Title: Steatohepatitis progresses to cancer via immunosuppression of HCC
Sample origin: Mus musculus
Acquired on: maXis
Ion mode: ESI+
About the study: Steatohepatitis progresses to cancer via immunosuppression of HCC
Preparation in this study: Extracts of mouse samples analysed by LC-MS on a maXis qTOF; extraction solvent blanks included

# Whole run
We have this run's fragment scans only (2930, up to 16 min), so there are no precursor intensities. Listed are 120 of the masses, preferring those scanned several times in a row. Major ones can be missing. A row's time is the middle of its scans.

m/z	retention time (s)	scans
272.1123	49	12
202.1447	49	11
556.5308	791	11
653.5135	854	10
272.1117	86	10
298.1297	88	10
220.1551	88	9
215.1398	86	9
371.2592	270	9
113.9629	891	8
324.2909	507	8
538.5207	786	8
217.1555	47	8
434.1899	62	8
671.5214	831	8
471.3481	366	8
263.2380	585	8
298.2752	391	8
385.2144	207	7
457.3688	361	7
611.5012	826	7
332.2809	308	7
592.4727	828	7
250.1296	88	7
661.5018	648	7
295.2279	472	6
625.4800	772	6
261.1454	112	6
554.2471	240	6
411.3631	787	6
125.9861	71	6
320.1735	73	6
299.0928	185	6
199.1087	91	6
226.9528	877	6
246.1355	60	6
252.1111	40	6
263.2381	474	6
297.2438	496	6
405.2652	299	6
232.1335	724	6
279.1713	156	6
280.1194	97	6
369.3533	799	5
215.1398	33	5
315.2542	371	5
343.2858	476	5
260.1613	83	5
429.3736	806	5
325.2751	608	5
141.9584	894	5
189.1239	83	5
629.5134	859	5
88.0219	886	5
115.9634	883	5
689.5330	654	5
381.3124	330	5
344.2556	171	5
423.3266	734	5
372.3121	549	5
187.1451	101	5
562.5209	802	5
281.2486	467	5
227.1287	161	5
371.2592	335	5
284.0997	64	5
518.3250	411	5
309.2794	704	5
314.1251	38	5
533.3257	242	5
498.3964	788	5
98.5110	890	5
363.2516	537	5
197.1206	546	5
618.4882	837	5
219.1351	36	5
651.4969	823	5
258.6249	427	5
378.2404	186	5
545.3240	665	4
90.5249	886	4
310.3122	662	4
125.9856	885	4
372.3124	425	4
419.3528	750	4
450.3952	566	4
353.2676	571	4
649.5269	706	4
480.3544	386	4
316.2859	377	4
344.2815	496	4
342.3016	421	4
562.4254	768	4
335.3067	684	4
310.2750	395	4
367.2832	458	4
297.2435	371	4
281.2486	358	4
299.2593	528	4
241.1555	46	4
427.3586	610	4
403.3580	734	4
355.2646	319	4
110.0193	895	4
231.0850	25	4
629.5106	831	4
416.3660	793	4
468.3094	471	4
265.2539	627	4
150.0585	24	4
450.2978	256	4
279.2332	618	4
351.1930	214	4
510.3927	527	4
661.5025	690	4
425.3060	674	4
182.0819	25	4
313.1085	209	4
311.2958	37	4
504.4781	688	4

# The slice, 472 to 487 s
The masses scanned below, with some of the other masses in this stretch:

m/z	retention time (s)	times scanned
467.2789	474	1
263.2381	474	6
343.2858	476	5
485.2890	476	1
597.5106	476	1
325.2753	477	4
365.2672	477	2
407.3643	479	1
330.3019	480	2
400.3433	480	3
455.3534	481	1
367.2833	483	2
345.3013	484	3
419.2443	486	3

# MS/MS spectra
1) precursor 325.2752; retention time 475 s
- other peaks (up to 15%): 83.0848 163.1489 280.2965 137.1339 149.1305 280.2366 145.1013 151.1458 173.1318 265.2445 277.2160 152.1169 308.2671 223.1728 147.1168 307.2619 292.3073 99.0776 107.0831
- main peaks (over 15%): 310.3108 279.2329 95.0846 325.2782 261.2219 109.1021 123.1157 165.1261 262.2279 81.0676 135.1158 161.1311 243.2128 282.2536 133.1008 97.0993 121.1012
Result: Precursor loses C2H6O to 279.2329. Fragments with one fitting formula: 163.1489 C12H19+, 121.1012 C9H13+, 95.0846 C7H11+, 83.0848 C6H11+.

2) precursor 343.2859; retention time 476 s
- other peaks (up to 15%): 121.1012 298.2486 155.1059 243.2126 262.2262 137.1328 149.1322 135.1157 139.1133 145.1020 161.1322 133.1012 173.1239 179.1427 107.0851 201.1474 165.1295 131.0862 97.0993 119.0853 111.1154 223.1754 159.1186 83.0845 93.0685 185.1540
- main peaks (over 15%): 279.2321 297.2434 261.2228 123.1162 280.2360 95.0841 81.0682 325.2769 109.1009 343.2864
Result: Precursor loses C2H6O to 297.2434. Ion C20H39O4+, likely [M+H]+ of C20H38O4; structure open. Estimated probability 0.83. Likely class: Fatty Acyls.

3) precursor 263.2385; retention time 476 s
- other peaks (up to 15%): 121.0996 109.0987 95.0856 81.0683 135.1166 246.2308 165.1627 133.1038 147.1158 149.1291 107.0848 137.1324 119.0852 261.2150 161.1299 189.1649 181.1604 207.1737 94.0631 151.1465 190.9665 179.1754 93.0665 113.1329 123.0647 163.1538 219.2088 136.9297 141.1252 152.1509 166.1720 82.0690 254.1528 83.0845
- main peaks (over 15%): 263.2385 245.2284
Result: Precursor loses C4H8 to 207.1737. Composition C18H31O+; not identified further. This scan alone may not settle the call.

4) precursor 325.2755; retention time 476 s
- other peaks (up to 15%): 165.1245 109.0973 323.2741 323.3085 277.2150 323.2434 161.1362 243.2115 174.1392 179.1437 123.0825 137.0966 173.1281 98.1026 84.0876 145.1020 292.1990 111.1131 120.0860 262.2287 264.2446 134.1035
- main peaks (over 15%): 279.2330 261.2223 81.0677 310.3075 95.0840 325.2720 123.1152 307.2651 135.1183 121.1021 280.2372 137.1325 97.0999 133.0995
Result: Elutes with scan 2, and together they fit one molecule, C20H38O4, as [M+H]+ there and [M+H-H2O]+ here. So this ion is probably C20H37O3+.

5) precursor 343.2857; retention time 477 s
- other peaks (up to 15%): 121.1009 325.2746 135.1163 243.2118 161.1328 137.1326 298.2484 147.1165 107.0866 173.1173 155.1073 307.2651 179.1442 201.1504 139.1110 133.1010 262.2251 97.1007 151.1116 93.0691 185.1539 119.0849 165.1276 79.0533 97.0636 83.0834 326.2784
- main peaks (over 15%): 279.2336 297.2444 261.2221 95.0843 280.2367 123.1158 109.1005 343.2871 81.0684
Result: Precursor loses H2O to 325.2746. Ion C20H39O4+, likely [M+H]+ of C20H38O4; structure open.

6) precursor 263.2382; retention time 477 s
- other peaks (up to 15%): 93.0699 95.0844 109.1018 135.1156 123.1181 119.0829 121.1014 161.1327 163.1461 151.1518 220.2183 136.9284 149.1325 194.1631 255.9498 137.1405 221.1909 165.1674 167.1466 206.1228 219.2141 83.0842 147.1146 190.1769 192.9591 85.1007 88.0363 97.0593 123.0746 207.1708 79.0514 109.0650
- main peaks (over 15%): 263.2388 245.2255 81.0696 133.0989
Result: Precursor loses H2O to 245.2255, C3H6 to 221.1909. Fragments with one fitting formula: 161.1327 C12H17+, 121.1014 C9H13+, 109.1018 C8H13+, 93.0699 C7H9+, 81.0696 C6H9+.

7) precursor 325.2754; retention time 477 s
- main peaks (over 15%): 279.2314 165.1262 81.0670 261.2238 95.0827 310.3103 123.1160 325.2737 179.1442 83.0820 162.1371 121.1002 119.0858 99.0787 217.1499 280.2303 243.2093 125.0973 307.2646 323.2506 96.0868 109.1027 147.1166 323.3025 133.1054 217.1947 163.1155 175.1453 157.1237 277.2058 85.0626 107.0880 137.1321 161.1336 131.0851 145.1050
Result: Elutes with scan 2, and together they fit one molecule, C20H38O4, as [M+H]+ there and [M+H-H2O]+ here. So this ion is probably C20H37O3+.

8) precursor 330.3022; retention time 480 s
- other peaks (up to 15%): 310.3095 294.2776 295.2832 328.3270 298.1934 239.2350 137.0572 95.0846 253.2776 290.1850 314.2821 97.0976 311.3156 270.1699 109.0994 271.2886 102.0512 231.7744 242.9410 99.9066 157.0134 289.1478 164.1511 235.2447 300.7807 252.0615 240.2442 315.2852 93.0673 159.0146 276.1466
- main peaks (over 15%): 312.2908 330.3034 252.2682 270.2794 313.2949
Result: Precursor loses H2O to 312.2908, C2H4O2 to 270.2794. Fragments: 312.2908 C19H38NO2+, 270.2794 C17H36NO+, 252.2682 C17H34N+. Tentatively the lipid Cer 19:0;O2 (C19H39NO3, [M+H]+). Estimated probability 0.62.

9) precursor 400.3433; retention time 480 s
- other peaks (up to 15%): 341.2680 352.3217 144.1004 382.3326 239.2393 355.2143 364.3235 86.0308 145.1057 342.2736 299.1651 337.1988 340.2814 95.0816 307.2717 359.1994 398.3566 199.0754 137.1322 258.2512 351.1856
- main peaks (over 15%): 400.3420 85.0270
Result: Fragment formulas: 352.3217 C22H42NO2+, 341.2680 C20H37O4+. [M+H]+ of CAR 16:0, C23H45NO4 (rule-based lipid annotation). The spectrum gives chain length, not branching or attachment site.

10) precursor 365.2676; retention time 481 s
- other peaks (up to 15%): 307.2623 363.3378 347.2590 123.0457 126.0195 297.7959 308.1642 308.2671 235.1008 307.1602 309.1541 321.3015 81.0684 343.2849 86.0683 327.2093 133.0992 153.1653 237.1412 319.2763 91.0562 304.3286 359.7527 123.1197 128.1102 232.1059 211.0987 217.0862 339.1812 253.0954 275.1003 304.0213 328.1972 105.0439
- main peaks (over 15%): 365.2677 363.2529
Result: Elutes with scan 2, and together they fit one molecule, C20H38O4, as [M+H]+ there and [M+Na]+ here. So this ion is probably C20H38NaO4+.

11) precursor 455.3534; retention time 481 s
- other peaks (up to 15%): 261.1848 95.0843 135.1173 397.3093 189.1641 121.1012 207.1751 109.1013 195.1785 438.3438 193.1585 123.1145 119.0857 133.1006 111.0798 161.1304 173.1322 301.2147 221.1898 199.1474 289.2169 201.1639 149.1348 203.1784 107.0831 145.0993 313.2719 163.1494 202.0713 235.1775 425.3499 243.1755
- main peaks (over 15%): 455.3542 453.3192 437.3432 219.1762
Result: Assigned ions: 437.3432 C30H45O2+, 397.3093 C27H41O2+, 261.1848 C17H25O2+, 135.1173 C10H15+. Ion C30H47O3+, likely [M+H]+ of C30H46O3; structure open.

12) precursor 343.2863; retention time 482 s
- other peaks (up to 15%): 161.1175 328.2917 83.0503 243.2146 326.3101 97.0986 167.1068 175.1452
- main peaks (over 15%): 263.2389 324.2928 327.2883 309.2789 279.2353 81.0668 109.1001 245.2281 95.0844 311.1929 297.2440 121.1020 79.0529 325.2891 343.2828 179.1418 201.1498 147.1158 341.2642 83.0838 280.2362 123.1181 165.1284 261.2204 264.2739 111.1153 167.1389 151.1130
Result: Precursor loses C2H6O to 297.2440. Best ion formula, uncertain: C20H39O4+. This scan alone may not settle the call.

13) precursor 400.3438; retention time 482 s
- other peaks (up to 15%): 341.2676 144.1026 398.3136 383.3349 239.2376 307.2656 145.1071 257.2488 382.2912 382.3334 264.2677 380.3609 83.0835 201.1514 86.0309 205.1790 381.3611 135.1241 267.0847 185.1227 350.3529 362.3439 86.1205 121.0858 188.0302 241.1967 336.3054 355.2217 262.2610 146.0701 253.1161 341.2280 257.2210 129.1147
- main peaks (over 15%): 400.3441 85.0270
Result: Fragments are those of a acylcarnitine. Mass fits CAR 16:0, C23H45NO4, as [M+H]+.

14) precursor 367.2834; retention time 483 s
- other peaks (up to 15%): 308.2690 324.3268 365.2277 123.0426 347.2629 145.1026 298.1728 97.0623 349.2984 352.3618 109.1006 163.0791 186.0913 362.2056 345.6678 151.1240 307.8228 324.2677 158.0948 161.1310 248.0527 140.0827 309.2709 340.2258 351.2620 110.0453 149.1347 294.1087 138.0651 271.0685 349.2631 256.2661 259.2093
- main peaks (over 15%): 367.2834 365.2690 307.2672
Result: Best ion formula, uncertain: C20H40NaO4+. This ion alone may not settle the call.

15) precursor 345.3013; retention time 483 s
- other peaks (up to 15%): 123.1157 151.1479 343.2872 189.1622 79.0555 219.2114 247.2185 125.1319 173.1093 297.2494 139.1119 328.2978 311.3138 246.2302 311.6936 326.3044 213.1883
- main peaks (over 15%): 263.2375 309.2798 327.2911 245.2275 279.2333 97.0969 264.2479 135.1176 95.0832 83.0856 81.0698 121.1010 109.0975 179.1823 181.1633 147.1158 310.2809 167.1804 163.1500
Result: Precursor loses 2 H2O to 309.2798. Composition C20H41O4+; not identified further. This scan alone may not settle the call.

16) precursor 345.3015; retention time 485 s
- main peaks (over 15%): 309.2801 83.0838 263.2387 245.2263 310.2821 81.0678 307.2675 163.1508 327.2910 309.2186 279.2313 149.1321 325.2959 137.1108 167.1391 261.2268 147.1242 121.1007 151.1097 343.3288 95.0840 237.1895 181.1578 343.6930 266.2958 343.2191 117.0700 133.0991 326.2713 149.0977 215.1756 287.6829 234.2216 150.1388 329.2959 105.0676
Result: Precursor loses 2 H2O to 309.2801. Composition C20H41O4+; not identified further. Some main peaks are unassigned, so the spectrum may be mixed.

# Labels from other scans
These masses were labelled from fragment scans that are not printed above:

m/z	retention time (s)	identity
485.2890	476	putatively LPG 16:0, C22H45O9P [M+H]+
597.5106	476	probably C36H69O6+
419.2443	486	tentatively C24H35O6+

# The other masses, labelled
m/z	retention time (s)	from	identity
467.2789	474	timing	probably [M+H-H2O]+ of the molecule that gives 485.2890 (putatively LPG 16:0)
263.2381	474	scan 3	probably C18H31O+
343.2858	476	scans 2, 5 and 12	probably C20H38O4 [M+H]+
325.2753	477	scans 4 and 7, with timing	probably [M+H-H2O]+ of the molecule that gives 343.2858 (C20H38O4)
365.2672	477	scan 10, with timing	probably [M+Na]+ of the molecule that gives 343.2858 (C20H38O4)
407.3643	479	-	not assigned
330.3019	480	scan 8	tentatively Cer 19:0;O2, C19H39NO3 [M+H]+
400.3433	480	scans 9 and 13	CAR 16:0, C23H45NO4 [M+H]+
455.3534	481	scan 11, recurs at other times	probably C30H46O3 [M+H]+ (perhaps background, or a peak's tail)
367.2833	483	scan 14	tentatively C20H40NaO4+
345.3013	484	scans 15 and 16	probably C20H41O4+

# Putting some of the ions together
- At 476 s, 3 masses probably come from one molecule, C20H38O4: 343.2858 [M+H]+, 365.2672 [M+Na]+ and 325.2753 [M+H-H2O]+.
- At 476 s, 2 masses probably come from one molecule, putatively LPG 16:0 (C22H45O9P): 485.2890 [M+H]+ and 467.2789 [M+H-H2O]+.